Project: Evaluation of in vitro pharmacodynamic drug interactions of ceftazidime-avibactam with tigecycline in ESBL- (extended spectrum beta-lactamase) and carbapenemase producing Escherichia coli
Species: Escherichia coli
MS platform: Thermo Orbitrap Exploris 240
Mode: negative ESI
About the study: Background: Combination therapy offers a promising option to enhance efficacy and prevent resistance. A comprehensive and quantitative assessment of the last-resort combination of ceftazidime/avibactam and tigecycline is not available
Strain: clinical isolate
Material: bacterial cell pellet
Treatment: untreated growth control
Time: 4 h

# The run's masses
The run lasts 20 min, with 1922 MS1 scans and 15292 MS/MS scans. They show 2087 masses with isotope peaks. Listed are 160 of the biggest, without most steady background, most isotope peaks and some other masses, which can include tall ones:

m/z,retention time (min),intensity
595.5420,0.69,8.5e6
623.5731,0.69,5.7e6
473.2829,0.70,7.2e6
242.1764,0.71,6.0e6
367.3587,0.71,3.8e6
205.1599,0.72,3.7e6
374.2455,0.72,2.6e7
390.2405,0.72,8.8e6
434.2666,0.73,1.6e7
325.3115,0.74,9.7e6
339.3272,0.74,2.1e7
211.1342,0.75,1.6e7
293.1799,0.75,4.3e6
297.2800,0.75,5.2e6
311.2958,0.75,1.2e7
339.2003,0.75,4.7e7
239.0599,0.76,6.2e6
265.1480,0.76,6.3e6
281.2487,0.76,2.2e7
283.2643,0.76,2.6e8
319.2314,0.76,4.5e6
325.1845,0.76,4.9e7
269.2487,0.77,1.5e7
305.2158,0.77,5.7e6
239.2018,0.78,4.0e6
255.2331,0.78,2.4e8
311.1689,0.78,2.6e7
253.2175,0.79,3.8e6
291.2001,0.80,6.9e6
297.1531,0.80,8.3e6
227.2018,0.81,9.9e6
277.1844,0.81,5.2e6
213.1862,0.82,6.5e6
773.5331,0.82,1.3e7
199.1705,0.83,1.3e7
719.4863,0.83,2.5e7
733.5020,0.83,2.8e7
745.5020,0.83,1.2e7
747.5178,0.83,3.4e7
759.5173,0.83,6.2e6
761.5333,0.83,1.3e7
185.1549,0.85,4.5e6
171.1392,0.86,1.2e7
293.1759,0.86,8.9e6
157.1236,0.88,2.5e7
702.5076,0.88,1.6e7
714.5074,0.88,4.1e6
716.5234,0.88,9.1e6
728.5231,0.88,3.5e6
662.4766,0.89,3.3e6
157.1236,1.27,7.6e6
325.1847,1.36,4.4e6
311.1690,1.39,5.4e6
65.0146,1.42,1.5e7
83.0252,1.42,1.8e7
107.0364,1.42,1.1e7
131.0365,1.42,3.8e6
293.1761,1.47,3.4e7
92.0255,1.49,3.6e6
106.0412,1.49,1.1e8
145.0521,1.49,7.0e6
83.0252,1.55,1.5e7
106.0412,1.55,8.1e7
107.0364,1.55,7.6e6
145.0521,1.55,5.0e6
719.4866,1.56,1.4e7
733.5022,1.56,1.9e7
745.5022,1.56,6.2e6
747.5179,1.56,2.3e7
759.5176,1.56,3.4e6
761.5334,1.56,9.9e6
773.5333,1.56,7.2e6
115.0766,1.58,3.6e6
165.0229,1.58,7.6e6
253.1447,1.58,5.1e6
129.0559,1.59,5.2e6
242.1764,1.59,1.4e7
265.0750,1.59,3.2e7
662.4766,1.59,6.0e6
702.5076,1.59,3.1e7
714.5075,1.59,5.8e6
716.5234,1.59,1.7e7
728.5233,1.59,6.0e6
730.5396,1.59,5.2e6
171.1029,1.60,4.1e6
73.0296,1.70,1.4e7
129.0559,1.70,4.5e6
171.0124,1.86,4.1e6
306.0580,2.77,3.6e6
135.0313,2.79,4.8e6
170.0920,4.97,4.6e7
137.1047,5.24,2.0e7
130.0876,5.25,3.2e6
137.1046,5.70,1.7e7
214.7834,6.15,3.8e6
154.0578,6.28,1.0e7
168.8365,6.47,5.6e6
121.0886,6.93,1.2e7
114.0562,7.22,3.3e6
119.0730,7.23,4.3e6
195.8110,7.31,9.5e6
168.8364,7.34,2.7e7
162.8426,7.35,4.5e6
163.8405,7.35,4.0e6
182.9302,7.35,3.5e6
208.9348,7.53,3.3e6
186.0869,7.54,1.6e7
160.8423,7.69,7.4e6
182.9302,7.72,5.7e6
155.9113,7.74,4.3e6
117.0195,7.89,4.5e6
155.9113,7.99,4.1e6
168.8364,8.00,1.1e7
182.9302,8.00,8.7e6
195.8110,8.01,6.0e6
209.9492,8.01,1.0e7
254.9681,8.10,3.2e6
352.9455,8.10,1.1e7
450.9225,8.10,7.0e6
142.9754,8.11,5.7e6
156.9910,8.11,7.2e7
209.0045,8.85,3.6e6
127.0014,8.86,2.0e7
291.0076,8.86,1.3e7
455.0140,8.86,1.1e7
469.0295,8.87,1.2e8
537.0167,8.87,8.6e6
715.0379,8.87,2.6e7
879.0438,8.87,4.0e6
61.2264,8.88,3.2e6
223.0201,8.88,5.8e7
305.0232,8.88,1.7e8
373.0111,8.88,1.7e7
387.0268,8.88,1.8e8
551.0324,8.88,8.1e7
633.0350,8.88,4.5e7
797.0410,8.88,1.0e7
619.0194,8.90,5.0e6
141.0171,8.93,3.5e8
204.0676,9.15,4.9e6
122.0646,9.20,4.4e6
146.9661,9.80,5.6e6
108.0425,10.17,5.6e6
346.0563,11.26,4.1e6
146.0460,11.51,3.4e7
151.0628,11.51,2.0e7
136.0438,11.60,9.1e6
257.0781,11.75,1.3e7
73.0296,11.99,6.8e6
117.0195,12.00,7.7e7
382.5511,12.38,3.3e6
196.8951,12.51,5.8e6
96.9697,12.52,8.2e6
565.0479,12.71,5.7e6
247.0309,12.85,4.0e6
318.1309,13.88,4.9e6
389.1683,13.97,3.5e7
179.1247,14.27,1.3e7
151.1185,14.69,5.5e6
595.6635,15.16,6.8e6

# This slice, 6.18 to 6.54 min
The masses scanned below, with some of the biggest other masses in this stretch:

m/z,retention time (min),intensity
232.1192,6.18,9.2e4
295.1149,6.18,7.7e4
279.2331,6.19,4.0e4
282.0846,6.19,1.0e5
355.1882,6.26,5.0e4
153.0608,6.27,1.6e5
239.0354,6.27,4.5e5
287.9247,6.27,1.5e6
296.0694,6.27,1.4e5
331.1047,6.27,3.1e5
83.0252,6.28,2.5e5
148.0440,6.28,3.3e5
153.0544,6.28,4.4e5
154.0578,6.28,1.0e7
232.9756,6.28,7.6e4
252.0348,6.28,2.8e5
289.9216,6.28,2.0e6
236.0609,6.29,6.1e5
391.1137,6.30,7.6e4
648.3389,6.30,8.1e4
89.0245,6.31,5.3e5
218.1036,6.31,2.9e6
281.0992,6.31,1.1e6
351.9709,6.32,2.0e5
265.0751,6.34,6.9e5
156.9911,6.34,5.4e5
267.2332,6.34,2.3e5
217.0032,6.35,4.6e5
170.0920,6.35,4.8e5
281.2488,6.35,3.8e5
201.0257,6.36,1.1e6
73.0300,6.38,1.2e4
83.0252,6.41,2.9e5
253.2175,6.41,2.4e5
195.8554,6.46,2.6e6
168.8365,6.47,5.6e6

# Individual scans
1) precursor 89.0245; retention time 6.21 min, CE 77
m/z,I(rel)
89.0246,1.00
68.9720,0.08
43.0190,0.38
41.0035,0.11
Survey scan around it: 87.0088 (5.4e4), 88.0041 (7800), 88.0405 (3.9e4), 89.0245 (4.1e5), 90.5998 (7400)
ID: Composition C3H5O3-; not identified further. (p = 1.00).
Annotated peaks: 41.0035 C2HO-; 43.0190 C2H3O-; 89.0246 C3H5O3- (precursor)

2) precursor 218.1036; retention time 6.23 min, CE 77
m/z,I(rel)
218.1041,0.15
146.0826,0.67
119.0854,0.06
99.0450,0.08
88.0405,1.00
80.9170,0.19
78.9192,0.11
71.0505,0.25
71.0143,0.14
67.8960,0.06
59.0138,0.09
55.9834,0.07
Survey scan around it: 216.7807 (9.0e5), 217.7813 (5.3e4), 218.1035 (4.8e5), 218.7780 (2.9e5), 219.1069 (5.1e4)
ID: C9H17NO5, seen as [M-H]-. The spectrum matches pantothenic acid, CC(C)(CO)C(O)C(=O)NCCC(=O)O (MSI level 2). Belongs to Organic oxygen compounds > Organooxygen compounds.
Annotated peaks: 59.0138 C2H3O2- acetate or sugar cross-ring ion; 71.0143 C3H3O2-; 71.0505 C4H7O- from *C(C)(C)CO; 88.0405 C3H6NO2-; 99.0450 C5H7O2-; 146.0826 C6H12NO3- from *NC(=O)C(O)C(C)(C)CO; 218.1041 C9H16NO5- (precursor)

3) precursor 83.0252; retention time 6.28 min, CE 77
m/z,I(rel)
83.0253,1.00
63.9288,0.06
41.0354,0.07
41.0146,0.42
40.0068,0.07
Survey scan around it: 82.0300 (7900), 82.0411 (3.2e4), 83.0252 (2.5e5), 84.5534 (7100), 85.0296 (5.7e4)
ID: Composition C3H3N2O-; not identified further. (p = 1.00)

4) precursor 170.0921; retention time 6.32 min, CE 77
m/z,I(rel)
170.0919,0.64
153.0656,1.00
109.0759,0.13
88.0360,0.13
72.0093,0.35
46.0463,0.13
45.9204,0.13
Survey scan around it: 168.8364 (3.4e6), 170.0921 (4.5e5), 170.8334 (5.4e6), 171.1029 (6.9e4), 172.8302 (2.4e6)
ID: Neutral losses: NH3 to 153.0656. No formula scored well. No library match.

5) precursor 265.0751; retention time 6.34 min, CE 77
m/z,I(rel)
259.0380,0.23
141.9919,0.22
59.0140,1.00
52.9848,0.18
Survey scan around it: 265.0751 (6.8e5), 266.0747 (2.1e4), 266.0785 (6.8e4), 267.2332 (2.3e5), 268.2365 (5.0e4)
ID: Best ion formula, uncertain: C10H17O6S-. (p = 0.52).
Annotated peaks: 59.0140 C2H3O2-

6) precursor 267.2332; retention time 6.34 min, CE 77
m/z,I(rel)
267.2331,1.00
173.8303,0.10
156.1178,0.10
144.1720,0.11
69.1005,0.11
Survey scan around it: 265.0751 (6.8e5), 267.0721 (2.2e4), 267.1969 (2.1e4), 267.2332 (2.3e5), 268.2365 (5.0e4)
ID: Best ion formula, uncertain: C17H31O2-.

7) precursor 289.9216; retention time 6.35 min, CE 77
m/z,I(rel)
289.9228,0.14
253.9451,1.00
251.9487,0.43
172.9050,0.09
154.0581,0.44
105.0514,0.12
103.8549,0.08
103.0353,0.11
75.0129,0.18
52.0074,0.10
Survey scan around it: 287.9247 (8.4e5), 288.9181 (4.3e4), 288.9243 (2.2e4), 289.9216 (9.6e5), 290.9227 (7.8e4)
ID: Likely inorganic or metal-containing ion. (p = 0.80)

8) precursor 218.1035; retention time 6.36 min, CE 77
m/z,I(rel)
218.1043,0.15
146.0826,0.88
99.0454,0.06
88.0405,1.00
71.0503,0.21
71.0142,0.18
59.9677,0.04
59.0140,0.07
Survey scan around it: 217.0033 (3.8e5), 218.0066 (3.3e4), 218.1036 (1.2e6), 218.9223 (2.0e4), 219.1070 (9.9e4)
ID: Level 2: pantothenic acid | C9H17NO5 | [M-H]- | CC(C)(CO)C(O)C(=O)NCCC(=O)O Stereochemistry is not determined. Belongs to Organic oxygen compounds > Organooxygen compounds.
Annotated peaks: 59.0140 C2H3O2- acetate or sugar cross-ring ion; 71.0142 C3H3O2-; 71.0503 C4H7O- from *C(C)(C)CO; 88.0405 C3H6NO2-; 99.0454 C5H7O2-; 146.0826 C6H12NO3- from *NC(=O)C(O)C(C)(C)CO; 218.1043 C9H16NO5- (precursor)

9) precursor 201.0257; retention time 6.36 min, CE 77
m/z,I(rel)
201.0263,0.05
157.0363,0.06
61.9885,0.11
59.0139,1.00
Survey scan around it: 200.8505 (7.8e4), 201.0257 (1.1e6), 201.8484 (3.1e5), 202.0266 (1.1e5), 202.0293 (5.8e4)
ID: Tentative formulas, best first: C5H13O4S2-, score 0.16. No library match.

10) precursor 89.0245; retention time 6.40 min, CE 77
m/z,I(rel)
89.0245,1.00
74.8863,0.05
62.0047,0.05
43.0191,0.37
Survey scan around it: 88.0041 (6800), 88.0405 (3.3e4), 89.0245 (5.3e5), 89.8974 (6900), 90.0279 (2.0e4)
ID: Composition C3H5O3-; not identified further. (p = 1.00).
Annotated peaks: 43.0191 C2H3O-; 89.0245 C3H5O3- (precursor)

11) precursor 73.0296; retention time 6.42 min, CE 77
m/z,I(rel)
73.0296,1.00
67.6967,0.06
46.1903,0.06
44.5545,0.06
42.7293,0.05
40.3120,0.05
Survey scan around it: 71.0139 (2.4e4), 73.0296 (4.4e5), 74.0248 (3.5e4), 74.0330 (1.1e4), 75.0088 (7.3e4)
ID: Best ion formula, uncertain: C3H5O2-. This scan alone may not settle the call.

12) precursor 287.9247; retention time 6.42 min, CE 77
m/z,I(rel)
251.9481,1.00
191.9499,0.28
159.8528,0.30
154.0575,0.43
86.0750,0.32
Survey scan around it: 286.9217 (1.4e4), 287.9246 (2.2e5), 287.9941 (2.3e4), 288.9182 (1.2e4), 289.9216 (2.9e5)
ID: Likely inorganic or metal-containing ion. (p = 0.65)

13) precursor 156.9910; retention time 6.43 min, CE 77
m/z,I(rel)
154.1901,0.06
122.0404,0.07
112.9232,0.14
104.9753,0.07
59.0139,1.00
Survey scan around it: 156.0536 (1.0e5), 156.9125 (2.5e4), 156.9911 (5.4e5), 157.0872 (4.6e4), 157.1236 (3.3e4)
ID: Neutral losses: H3PO4 to 59.0139. No formula scored well. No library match.

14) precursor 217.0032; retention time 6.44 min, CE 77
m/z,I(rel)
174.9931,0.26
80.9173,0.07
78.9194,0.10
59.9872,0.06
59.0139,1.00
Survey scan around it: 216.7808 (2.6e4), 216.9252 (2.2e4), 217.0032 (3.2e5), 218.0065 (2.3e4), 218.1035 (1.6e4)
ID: Neutral losses: C2H2O to 174.9931. Tentative formulas, best first: C4H11O6P2-, score 0.26. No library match.

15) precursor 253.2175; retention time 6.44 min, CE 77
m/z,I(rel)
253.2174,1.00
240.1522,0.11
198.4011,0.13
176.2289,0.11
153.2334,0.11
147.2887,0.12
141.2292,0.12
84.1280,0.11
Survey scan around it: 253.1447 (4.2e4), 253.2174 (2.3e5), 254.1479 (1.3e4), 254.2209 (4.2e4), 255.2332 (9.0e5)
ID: Composition C16H29O2-; not identified further. This scan alone may not settle the call.

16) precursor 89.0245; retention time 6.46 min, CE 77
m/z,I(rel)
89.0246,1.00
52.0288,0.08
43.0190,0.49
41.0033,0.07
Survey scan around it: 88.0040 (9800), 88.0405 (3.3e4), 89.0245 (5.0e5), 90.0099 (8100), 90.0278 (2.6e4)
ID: Composition C3H5O3-; not identified further. (p = 1.00).
Annotated peaks: 41.0033 C2HO-; 43.0190 C2H3O-; 89.0246 C3H5O3- (precursor)

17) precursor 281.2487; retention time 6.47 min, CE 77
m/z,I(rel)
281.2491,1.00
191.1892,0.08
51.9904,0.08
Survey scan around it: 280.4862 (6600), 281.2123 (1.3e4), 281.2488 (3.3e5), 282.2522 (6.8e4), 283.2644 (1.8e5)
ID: Composition C18H33O2-; not identified further. This scan alone may not settle the call.

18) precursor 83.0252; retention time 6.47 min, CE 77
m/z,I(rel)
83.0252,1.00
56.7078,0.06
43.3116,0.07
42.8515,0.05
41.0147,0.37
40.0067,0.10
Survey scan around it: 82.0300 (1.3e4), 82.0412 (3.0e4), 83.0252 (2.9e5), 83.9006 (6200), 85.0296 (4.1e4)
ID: C3H3N2O-; most likely C3H4N2O as [M-H]-. No structure assigned. (p = 0.98).
Candidates for C3H4N2O [M-H]-, with the chance of each: N-cyanoacetamide, CC(=O)NC#N (0.45); none of these (0.55)

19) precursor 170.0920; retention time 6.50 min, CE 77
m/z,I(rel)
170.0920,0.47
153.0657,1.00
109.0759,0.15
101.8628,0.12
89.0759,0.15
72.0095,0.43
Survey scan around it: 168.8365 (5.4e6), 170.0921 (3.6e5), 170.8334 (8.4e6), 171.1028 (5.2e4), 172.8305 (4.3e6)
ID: Neutral losses: NH3 to 153.0657. No formula scored well. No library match.

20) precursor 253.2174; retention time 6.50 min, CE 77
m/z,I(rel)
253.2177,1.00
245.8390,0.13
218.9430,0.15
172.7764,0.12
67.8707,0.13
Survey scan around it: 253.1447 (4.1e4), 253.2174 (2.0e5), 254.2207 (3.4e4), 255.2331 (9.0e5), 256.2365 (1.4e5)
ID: Best ion formula, uncertain: C16H29O2-. This scan alone may not settle the call.

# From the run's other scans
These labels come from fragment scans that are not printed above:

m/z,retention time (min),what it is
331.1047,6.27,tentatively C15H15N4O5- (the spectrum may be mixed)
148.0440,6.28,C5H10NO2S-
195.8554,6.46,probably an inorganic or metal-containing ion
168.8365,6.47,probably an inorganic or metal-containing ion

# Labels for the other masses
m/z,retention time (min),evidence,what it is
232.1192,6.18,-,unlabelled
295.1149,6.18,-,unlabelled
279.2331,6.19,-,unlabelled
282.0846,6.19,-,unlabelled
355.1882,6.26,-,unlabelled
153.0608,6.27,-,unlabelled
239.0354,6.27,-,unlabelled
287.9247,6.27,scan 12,probably an inorganic or metal-containing ion
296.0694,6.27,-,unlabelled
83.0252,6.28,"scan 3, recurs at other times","C3H3N2O- (perhaps background, or a peak's tail)"
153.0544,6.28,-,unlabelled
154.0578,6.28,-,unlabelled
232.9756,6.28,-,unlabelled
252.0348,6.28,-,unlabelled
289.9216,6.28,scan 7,probably an inorganic or metal-containing ion
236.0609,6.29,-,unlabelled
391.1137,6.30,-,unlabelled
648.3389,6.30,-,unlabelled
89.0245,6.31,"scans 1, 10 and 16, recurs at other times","C3H5O3- (perhaps background, or a peak's tail)"
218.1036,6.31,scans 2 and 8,"putatively pantothenic acid, C9H17NO5 [M-H]-"
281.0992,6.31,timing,probably [M+NO3]- of the molecule that gives 218.1036 (putatively pantothenic acid)
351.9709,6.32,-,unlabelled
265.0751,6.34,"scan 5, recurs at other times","tentatively C10H17O6S- (perhaps background, or a peak's tail)"
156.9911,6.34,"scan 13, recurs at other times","unlabelled (perhaps background, or a peak's tail)"
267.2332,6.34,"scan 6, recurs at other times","tentatively C17H31O2- (perhaps background, or a peak's tail)"
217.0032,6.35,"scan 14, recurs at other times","unlabelled (perhaps background, or a peak's tail)"
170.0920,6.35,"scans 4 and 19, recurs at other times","unlabelled (perhaps background, or a peak's tail)"
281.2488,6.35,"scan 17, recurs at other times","probably C18H33O2- (perhaps background, or a peak's tail)"
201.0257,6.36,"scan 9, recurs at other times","unlabelled (perhaps background, or a peak's tail)"
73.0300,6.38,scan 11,tentatively C3H5O2-
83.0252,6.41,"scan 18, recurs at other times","probably C3H4N2O [M-H]- (perhaps background, or a peak's tail)"
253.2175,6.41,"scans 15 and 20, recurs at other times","probably C16H29O2- (perhaps background, or a peak's tail)"

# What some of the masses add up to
- At 6.31 min, 2 masses probably come from one molecule, putatively pantothenic acid (C9H17NO5): 218.1036 [M-H]- and 281.0992 [M+NO3]-.